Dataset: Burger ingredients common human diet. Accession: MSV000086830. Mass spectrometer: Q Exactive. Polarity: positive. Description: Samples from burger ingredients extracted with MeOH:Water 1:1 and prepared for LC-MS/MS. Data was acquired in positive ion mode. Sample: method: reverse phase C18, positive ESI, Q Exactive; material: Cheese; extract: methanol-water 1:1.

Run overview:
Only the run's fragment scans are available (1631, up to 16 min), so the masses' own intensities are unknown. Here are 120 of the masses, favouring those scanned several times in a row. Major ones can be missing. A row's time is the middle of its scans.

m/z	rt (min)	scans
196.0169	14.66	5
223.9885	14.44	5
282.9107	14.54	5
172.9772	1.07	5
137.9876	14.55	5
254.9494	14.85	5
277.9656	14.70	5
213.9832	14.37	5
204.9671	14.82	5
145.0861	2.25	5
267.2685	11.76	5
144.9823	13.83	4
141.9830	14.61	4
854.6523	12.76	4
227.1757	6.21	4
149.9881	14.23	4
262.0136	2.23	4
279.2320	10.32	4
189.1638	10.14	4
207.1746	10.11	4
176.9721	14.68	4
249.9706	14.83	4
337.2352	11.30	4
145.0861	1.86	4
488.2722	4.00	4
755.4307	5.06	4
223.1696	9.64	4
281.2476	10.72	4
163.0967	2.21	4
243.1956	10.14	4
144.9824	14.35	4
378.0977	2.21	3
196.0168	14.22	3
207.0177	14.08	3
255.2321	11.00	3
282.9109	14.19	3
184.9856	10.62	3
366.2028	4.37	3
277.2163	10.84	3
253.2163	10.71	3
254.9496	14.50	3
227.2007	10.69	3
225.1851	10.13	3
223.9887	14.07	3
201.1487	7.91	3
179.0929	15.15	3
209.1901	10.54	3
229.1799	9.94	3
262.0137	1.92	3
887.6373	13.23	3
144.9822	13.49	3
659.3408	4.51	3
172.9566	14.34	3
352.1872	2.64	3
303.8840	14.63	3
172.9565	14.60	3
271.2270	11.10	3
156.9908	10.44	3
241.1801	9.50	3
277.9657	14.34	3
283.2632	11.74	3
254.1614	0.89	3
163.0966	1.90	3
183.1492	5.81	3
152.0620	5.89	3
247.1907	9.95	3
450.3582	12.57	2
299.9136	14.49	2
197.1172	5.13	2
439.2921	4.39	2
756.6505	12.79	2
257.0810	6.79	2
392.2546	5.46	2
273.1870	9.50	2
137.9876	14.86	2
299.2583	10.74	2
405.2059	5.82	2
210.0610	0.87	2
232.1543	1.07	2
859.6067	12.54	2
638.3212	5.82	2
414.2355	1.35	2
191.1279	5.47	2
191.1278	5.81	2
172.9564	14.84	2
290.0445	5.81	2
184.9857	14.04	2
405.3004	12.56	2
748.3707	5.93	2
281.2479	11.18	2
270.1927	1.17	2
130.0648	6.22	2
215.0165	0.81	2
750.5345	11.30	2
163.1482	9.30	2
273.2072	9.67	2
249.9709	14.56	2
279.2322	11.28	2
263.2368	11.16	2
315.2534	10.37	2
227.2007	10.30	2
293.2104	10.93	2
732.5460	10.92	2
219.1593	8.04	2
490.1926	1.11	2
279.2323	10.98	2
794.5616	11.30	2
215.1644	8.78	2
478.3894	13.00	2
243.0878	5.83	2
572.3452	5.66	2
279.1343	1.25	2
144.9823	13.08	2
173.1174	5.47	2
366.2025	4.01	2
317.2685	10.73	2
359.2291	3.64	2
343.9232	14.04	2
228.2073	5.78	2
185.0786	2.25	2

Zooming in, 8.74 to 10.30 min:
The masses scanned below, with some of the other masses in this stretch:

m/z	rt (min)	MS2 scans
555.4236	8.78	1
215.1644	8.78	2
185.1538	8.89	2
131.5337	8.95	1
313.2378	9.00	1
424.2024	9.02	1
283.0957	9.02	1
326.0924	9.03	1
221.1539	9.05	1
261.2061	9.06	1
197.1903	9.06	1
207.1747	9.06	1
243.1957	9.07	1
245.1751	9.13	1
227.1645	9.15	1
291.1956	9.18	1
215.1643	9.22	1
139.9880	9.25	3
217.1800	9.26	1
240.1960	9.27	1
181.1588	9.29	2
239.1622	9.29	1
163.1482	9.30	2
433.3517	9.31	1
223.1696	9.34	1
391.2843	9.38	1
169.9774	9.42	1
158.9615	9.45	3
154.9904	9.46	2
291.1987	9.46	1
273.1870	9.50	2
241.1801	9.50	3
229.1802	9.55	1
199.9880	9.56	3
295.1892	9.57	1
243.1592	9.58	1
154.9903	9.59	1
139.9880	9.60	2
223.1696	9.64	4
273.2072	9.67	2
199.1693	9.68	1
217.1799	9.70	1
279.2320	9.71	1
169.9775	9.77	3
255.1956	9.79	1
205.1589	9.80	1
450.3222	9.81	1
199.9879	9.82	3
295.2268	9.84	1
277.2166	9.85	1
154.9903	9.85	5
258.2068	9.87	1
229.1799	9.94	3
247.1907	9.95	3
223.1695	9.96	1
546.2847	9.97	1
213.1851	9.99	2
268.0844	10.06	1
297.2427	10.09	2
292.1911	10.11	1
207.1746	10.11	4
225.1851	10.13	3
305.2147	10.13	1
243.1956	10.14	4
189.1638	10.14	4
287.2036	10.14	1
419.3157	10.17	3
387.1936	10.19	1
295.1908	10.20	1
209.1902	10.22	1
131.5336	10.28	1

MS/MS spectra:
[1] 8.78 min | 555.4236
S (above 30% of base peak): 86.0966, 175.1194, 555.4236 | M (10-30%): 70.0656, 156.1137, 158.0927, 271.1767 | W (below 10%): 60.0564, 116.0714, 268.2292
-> Fragments with one fitting formula: 158.0927 C6H12N3O2+, 156.1137 C7H14N3O+, 86.0966 C5H12N+, 70.0656 C4H8N+.

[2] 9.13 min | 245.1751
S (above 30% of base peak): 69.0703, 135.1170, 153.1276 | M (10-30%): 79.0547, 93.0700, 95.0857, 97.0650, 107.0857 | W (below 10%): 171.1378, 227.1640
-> C13H25O4+; most likely C13H24O4 as [M+H]+. No structure assigned. Estimated probability 0.71.
Peaks:
227.1640 = C13H23O3+ loss of H2O
171.1378 = C10H19O2+ loss of C3H6O2
153.1276 = C10H17O+ loss of C3H8O3
135.1170 = C10H15+
107.0857 = C8H11+
97.0650 = C6H9O+
95.0857 = C7H11+
93.0700 = C7H9+
79.0547 = C6H7+
69.0703 = C5H9+

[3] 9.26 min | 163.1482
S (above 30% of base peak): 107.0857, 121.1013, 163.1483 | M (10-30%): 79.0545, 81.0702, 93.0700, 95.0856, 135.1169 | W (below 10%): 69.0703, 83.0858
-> Composition C12H19+; not identified further. Estimated probability 0.99.
Peaks:
163.1483 = C12H19+ (precursor)
135.1169 = C10H15+ loss of C2H4
121.1013 = C9H13+ loss of C3H6
107.0857 = C8H11+ loss of C4H8
95.0856 = C7H11+ loss of C5H8
93.0700 = C7H9+ loss of C5H10
83.0858 = C6H11+ loss of C6H8
81.0702 = C6H9+ loss of C6H10
79.0545 = C6H7+ loss of C6H12
69.0703 = C5H9+ loss of C7H10

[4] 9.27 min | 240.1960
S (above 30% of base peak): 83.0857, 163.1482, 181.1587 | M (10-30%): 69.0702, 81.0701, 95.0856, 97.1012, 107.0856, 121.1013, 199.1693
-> Best ion formula, uncertain: C14H26NO2+. Estimated probability 0.67.
Peaks:
199.1693 = C12H23O2+ loss of C2H3N
181.1587 = C12H21O+ loss of C2H5NO
163.1482 = C12H19+ loss of C2H7NO2
121.1013 = C9H13+
107.0856 = C8H11+
97.1012 = C7H13+
95.0856 = C7H11+
83.0857 = C6H11+
81.0701 = C6H9+
69.0702 = C5H9+

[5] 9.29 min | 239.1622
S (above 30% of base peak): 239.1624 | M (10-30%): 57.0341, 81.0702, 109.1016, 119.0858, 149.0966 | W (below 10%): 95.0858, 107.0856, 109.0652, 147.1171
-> C12H24NaO3+; most likely C12H24O3 as [M+Na]+. No structure assigned. Another ion of the same compound would help confirm this. Estimated probability 0.91.
Peaks:
239.1624 = C12H24NaO3+ (precursor)
147.1171 = C11H15+
119.0858 = C9H11+
109.1016 = C8H13+
109.0652 = C7H9O+
107.0856 = C8H11+
95.0858 = C7H11+
81.0702 = C6H9+
57.0341 = C3H5O+

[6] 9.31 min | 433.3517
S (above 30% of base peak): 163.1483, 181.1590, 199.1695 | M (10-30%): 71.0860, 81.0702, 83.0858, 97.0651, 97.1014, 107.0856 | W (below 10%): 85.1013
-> Composition C24H49O6+; not identified further. Estimated probability 0.97.
Peaks:
199.1695 = C12H23O2+
181.1590 = C12H21O+
163.1483 = C12H19+
107.0856 = C8H11+
97.1014 = C7H13+
97.0651 = C6H9O+
85.1013 = C6H13+
83.0858 = C6H11+
81.0702 = C6H9+
71.0860 = C5H11+

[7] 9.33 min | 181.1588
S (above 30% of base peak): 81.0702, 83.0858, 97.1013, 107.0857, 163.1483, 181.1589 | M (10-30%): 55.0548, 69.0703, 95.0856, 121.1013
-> Composition C12H21O+; not identified further. Estimated probability 1.00.
Peaks:
181.1589 = C12H21O+ (precursor)
163.1483 = C12H19+ loss of H2O
121.1013 = C9H13+ loss of C3H8O
107.0857 = C8H11+ loss of C4H10O
97.1013 = C7H13+ loss of C5H8O
95.0856 = C7H11+ loss of C5H10O
83.0858 = C6H11+ loss of C6H10O
81.0702 = C6H9+
69.0703 = C5H9+
55.0548 = C4H7+

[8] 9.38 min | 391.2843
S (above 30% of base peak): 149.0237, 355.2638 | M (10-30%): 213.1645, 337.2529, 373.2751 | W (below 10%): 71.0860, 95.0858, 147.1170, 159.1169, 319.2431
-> Composition C24H39O4+; not identified further. Estimated probability 1.00. Likely class: Steroids and steroid derivatives.
Peaks:
373.2751 = C24H37O3+ loss of H2O
355.2638 = C24H35O2+ loss of 2 H2O
337.2529 = C24H33O+ loss of 3 H2O
319.2431 = C24H31+
213.1645 = C16H21+
159.1169 = C12H15+
149.0237 = C8H5O3+
147.1170 = C11H15+
95.0858 = C7H11+
71.0860 = C5H11+

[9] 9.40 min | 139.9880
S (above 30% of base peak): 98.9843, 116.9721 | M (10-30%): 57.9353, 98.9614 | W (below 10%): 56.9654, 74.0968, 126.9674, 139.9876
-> Reads as inorganic or metal-containing ion. Estimated probability 0.80.

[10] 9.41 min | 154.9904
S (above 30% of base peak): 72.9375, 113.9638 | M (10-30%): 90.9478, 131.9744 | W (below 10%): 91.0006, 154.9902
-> Reads as inorganic or metal-containing ion. Estimated probability 0.80.

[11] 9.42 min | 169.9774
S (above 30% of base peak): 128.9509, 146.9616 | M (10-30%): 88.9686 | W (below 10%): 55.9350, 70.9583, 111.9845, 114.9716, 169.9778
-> Reads as inorganic or metal-containing ion. Estimated probability 0.80.

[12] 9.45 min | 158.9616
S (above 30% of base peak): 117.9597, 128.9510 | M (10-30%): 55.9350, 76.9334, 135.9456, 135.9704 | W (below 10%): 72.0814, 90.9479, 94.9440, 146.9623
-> Reads as salt cluster ion. Estimated probability 0.80.

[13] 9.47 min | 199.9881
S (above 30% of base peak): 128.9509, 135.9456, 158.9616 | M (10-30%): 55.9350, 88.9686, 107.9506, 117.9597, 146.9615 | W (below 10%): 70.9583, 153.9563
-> Reads as inorganic or metal-containing ion. Estimated probability 0.80.

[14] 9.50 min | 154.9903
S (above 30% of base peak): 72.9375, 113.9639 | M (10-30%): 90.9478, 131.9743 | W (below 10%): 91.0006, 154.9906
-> Reads as inorganic or metal-containing ion. Estimated probability 0.80.

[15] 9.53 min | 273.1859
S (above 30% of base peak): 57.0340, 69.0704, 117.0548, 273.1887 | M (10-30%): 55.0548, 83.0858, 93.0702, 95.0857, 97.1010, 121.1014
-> Fragments with one fitting formula: 121.1014 C9H13+, 97.1010 C7H13+, 95.0857 C7H11+, 93.0702 C7H9+, 83.0858 C6H11+, 69.0704 C5H9+, 57.0340 C3H5O+.

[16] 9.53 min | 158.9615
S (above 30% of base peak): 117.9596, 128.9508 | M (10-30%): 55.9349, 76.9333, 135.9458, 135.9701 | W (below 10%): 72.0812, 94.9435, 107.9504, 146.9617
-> Reads as salt cluster ion. Estimated probability 0.80.

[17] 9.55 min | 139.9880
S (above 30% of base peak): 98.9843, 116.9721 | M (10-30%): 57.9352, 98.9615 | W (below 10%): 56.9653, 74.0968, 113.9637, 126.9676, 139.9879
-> Reads as inorganic or metal-containing ion. Estimated probability 0.80.

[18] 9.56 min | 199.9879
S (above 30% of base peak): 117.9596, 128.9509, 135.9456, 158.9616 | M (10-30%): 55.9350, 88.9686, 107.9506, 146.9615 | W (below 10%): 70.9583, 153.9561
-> Reads as inorganic or metal-containing ion. Estimated probability 0.80.

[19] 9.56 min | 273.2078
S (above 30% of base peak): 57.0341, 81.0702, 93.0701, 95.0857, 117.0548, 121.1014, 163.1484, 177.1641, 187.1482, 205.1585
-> Best ion formula, uncertain: C15H29O4+. Estimated probability 0.71.
Peaks:
205.1585 = C14H21O+
187.1482 = C14H19+
177.1641 = C13H21+
163.1484 = C12H19+
121.1014 = C9H13+
117.0548 = C5H9O3+
95.0857 = C7H11+
93.0701 = C7H9+
81.0702 = C6H9+
57.0341 = C3H5O+

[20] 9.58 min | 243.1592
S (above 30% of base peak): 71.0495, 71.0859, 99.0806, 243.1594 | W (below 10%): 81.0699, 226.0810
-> Composition C13H23O4+; not identified further. Estimated probability 1.00.
Candidates for C13H24O5 [M+H-H2O]+, with the chance of each:
0.13 (3-butanoyloxy-2-hydroxypropyl) hexanoate, CCCCCC(=O)OCC(O)COC(=O)CCC
0.04 (1-butanoyloxy-3-hydroxypropan-2-yl) hexanoate, CCCCCC(=O)OC(CO)COC(=O)CCC (in silico)
0.83 something else
Peaks:
243.1594 = C13H23O4+ (precursor)
99.0806 = C6H11O+
71.0859 = C5H11+
71.0495 = C4H7O+

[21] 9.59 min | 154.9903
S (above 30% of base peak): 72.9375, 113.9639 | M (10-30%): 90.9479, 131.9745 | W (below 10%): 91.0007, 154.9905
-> Reads as inorganic or metal-containing ion. Estimated probability 0.80.

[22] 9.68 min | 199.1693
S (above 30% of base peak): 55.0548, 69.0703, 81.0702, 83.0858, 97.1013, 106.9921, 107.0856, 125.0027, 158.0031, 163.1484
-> Composition C12H23O2+; not identified further. Estimated probability 1.00.
Peaks:
163.1484 = C12H19+ loss of 2 H2O
107.0856 = C8H11+
97.1013 = C7H13+
83.0858 = C6H11+
81.0702 = C6H9+
69.0703 = C5H9+
55.0548 = C4H7+

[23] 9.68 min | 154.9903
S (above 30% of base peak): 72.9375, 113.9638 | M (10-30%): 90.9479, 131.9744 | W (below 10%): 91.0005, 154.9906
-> Reads as inorganic or metal-containing ion. Estimated probability 0.80.

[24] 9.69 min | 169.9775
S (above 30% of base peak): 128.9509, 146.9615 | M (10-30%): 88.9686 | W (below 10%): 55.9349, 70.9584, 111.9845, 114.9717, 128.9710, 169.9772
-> Reads as inorganic or metal-containing ion. Estimated probability 0.80.

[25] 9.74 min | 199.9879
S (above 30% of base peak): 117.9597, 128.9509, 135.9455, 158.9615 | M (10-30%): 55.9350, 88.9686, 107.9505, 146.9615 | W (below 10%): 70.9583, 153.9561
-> Reads as inorganic or metal-containing ion. Estimated probability 0.80.

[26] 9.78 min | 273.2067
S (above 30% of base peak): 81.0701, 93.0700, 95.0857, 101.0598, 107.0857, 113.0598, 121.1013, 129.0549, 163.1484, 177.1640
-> Composition C15H29O4+; not identified further. Another ion of the same compound would help confirm this. Estimated probability 0.98.
Peaks:
177.1640 = C13H21+
163.1484 = C12H19+
129.0549 = C6H9O3+
121.1013 = C9H13+
113.0598 = C6H9O2+
107.0857 = C8H11+
101.0598 = C5H9O2+
95.0857 = C7H11+
93.0700 = C7H9+
81.0701 = C6H9+

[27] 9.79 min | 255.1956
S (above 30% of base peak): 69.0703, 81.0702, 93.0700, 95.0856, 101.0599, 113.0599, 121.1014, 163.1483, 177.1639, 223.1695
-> Composition C15H27O3+; not identified further. Estimated probability 1.00.
Peaks:
223.1695 = C14H23O2+ loss of CH4O
177.1639 = C13H21+ loss of C2H6O3
163.1483 = C12H19+ loss of C3H8O3
121.1014 = C9H13+
113.0599 = C6H9O2+
101.0599 = C5H9O2+
95.0856 = C7H11+
93.0700 = C7H9+
81.0702 = C6H9+
69.0703 = C5H9+

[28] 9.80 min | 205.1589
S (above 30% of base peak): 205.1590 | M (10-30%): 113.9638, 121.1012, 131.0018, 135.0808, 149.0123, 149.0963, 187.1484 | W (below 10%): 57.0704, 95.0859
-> Composition C14H21O+; not identified further. Estimated probability 1.00.
Peaks:
205.1590 = C14H21O+ (precursor)
187.1484 = C14H19+ loss of H2O
149.0963 = C10H13O+ loss of C4H8
135.0808 = C9H11O+ loss of C5H10
121.1012 = C9H13+ loss of C5H8O
95.0859 = C7H11+
57.0704 = C4H9+

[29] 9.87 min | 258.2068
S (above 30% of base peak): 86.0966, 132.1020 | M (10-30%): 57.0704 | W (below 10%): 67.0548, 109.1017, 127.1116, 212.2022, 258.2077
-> [M+H]+, C14H27NO3, C(C)CCCCCC(=O)NC(CC(C)C)C(=O)O, Leu-C8:0 [level 2] Regioisomers cannot be ruled out by MS2.
Peaks:
258.2077 = C14H28NO3+ (precursor)
212.2022 = C13H26NO+ loss of CH2O2
132.1020 = C6H14NO2+
127.1116 = C8H15O+
109.1017 = C8H13+
86.0966 = C5H12N+
67.0548 = C5H7+
57.0704 = C4H9+

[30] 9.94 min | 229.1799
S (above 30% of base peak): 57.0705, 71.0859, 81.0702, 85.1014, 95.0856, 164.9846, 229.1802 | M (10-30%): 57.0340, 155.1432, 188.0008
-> [M+H-H2O]+ of MG 10:0, C13H26O4. Estimated probability 0.90.
Peaks:
229.1802 = C13H25O3+ (precursor)
155.1432 = C10H19O+ loss of C3H6O2
95.0856 = C7H11+
85.1014 = C6H13+
81.0702 = C6H9+
71.0859 = C5H11+
57.0705 = C4H9+
57.0340 = C3H5O+

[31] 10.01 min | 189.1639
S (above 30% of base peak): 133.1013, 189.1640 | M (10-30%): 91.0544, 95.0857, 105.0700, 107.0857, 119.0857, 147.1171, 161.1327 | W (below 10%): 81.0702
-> Composition C14H21+; not identified further. Estimated probability 1.00.
Peaks:
189.1640 = C14H21+ (precursor)
161.1327 = C12H17+ loss of C2H4
147.1171 = C11H15+ loss of C3H6
133.1013 = C10H13+ loss of C4H8
119.0857 = C9H11+ loss of C5H10
107.0857 = C8H11+ loss of C6H10
105.0700 = C8H9+ loss of C6H12
95.0857 = C7H11+ loss of C7H10
91.0544 = C7H7+ loss of C7H14
81.0702 = C6H9+

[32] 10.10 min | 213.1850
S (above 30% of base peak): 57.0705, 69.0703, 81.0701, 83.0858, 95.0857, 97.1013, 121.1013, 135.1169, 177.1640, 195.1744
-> Composition C13H25O2+; not identified further. Estimated probability 1.00.
Candidates, with the chance of each:
0.04 13-Hydroxytridecanoic acid, O=C(O)CCCCCCCCCCCCO as [M+H-H2O]+
0.04 delta-Tridecalactone, CCCCCCCCC1CCCC(=O)O1 as [M+H]+
0.03 8-hydroxytridecanoic acid, CCCCCC(O)CCCCCCC(=O)O as [M+H-H2O]+
0.89 something else
Peaks:
195.1744 = C13H23O+ loss of H2O
177.1640 = C13H21+ loss of 2 H2O
135.1169 = C10H15+
97.1013 = C7H13+
95.0857 = C7H11+
83.0858 = C6H11+
81.0701 = C6H9+
69.0703 = C5H9+
57.0705 = C4H9+

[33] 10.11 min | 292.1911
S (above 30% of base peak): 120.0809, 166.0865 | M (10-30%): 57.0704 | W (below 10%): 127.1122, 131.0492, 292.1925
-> Phe-C8:0, C17H25NO3, [M+H]+, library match (level 2). SMILES C(=O)(CCCCCCC)NC(Cc1ccccc1)C(=O)O.
Peaks:
292.1925 = C17H26NO3+ (precursor)
166.0865 = C9H12NO2+
131.0492 = C9H7O+
127.1122 = C8H15O+
120.0809 = C8H10N+ phenylalanine immonium
57.0704 = C4H9+

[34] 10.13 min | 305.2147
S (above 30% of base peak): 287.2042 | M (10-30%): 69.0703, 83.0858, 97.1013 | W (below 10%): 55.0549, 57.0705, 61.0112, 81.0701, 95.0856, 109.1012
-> C16H33O3S+; most likely C16H32O3S as [M+H]+. No structure assigned. Estimated probability 0.96.
Peaks:
287.2042 = C16H31O2S+ loss of H2O
109.1012 = C8H13+
97.1013 = C7H13+
95.0856 = C7H11+
83.0858 = C6H11+
81.0701 = C6H9+
69.0703 = C5H9+
61.0112 = C2H5S+
57.0705 = C4H9+
55.0549 = C4H7+

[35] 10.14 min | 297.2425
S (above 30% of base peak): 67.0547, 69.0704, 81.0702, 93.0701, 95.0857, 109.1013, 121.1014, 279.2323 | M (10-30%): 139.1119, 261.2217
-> Composition C18H33O3+; not identified further. Estimated probability 1.00.
Peaks:
279.2323 = C18H31O2+ loss of H2O
261.2217 = C18H29O+ loss of 2 H2O
139.1119 = C9H15O+
121.1014 = C9H13+
109.1013 = C8H13+
95.0857 = C7H11+
93.0701 = C7H9+
81.0702 = C6H9+
69.0704 = C5H9+
67.0547 = C5H7+

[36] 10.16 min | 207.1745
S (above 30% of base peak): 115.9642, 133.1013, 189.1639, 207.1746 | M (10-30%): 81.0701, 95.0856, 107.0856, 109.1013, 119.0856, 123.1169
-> Composition C14H23O+; not identified further. Estimated probability 1.00.
Peaks:
207.1746 = C14H23O+ (precursor)
189.1639 = C14H21+ loss of H2O
133.1013 = C10H13+ loss of C4H10O
123.1169 = C9H15+ loss of C5H8O
119.0856 = C9H11+ loss of C5H12O
109.1013 = C8H13+ loss of C6H10O
107.0856 = C8H11+
95.0856 = C7H11+
81.0701 = C6H9+

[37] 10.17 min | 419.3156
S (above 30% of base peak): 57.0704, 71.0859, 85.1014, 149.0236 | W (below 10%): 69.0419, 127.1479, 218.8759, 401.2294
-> Precursor ion composition C26H43O4+; no structure assigned.
Peaks:
149.0236 = C8H5O3+
85.1014 = C6H13+
71.0859 = C5H11+
57.0704 = C4H9+

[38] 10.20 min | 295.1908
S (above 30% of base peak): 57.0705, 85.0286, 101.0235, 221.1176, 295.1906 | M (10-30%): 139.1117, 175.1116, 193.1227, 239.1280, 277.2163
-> Composition C17H27O4+; not identified further. Estimated probability 1.00.
Peaks:
295.1906 = C17H27O4+ (precursor)
239.1280 = C13H19O4+ loss of C4H8
221.1176 = C13H17O3+ loss of C4H10O
193.1227 = C12H17O2+
175.1116 = C12H15O+
139.1117 = C9H15O+
101.0235 = C4H5O3+
85.0286 = C4H5O2+
57.0705 = C4H9+

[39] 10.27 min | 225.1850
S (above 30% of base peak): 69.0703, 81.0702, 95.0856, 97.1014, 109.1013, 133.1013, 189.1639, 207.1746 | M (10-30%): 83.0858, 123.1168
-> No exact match. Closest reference: 5-hydroxyculmorin, CC1(C)C(O)CCC2(C)C3C(O)CC2(C)C(O)C31 ([M+H-H2O]+ 237.1849), shifted by -12.0000 (-C). 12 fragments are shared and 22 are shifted. Ion formula C14H25O2+. The formula is firmer than the structure.
Peaks:
207.1746 = C14H23O+ loss of H2O
189.1639 = C14H21+ loss of 2 H2O
123.1168 = C9H15+
109.1013 = C8H13+
97.1014 = C7H13+
95.0856 = C7H11+
83.0858 = C6H11+
81.0702 = C6H9+
69.0703 = C5H9+

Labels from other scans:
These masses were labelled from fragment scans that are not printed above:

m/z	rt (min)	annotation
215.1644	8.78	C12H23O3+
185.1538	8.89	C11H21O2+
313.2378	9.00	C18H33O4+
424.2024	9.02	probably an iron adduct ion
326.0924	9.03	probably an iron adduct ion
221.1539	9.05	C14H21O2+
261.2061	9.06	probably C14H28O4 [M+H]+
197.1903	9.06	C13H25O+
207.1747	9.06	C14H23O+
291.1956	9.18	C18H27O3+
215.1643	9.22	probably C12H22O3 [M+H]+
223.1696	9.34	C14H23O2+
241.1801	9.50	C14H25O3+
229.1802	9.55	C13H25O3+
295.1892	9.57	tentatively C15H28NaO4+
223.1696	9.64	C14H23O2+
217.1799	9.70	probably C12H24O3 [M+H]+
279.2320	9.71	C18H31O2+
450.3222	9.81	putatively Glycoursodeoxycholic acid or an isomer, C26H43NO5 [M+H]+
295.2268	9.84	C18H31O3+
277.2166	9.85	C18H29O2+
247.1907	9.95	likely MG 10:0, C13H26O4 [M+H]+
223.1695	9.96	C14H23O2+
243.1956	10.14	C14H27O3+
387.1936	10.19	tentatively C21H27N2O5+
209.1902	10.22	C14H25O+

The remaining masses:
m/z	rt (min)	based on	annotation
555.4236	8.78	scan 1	unassigned
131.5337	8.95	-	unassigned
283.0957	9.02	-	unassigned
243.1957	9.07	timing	probably [M+H-H2O]+ of the molecule that gives 261.2061 (C14H28O4)
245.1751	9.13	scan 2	probably C13H24O4 [M+H]+
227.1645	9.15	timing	probably [M+H-H2O]+ of the molecule that gives 245.1751 (C13H24O4)
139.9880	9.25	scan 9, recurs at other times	probably an inorganic or metal-containing ion (perhaps background, or a peak's tail)
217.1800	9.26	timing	probably [M+H]+ of the molecule that gives 239.1622 (C12H24O3)
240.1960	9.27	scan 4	tentatively C14H26NO2+
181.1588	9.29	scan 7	C12H21O+
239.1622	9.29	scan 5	probably C12H24O3 [M+Na]+
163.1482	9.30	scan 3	C12H19+
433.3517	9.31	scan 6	C24H49O6+
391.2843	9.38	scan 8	C24H39O4+
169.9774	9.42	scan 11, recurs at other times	probably an inorganic or metal-containing ion (perhaps background, or a peak's tail)
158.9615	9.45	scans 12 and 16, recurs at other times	probably a salt cluster ion (perhaps background, or a peak's tail)
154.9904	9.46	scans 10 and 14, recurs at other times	probably an inorganic or metal-containing ion (perhaps background, or a peak's tail)
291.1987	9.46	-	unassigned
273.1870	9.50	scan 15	unassigned
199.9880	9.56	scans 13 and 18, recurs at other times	probably an inorganic or metal-containing ion (perhaps background, or a peak's tail)
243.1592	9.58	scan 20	C13H23O4+
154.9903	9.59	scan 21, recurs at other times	probably an inorganic or metal-containing ion (perhaps background, or a peak's tail)
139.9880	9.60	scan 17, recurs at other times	probably an inorganic or metal-containing ion (perhaps background, or a peak's tail)
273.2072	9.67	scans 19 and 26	tentatively C15H29O4+
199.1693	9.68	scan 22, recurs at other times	C12H23O2+ (perhaps background, or a peak's tail)
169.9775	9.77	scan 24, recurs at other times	probably an inorganic or metal-containing ion (perhaps background, or a peak's tail)
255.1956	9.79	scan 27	C15H27O3+
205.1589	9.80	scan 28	C14H21O+
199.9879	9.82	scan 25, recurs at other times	probably an inorganic or metal-containing ion (perhaps background, or a peak's tail)
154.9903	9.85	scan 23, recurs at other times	probably an inorganic or metal-containing ion (perhaps background, or a peak's tail)
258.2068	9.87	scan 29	putatively Leu-C8:0 or an isomer, C14H27NO3 [M+H]+
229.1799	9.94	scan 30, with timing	probably [M+H-H2O]+ of the molecule that gives 247.1907 (likely MG 10:0)
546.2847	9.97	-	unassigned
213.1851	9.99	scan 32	C13H25O2+
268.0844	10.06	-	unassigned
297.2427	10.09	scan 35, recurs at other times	C18H33O3+ (perhaps background, or a peak's tail)
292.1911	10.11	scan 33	putatively Phe-C8:0, C17H25NO3 [M+H]+
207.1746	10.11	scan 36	C14H23O+
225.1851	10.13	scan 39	C14H25O2+
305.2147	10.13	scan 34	probably C16H32O3S [M+H]+
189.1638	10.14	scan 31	C14H21+
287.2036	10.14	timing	probably [M+H-H2O]+ of the molecule that gives 305.2147 (C16H32O3S)
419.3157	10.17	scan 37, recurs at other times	C26H43O4+ (perhaps background, or a peak's tail)
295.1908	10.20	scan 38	C17H27O4+
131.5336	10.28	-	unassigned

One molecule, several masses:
- At 9.06 min, 2 masses probably come from one molecule, C14H28O4: 261.2061 [M+H]+ and 243.1957 [M+H-H2O]+.
- At 9.13 min, 2 masses probably come from one molecule, C13H24O4: 245.1751 [M+H]+ and 227.1645 [M+H-H2O]+.
- At 9.29 min, 2 masses probably come from one molecule, C12H24O3: 239.1622 [M+Na]+ and 217.1800 [M+H]+.
- At 9.95 min, 2 masses probably come from one molecule, likely MG 10:0 (C13H26O4): 247.1907 [M+H]+ and 229.1799 [M+H-H2O]+.
- At 10.13 min, 2 masses probably come from one molecule, C16H32O3S: 305.2147 [M+H]+ and 287.2036 [M+H-H2O]+.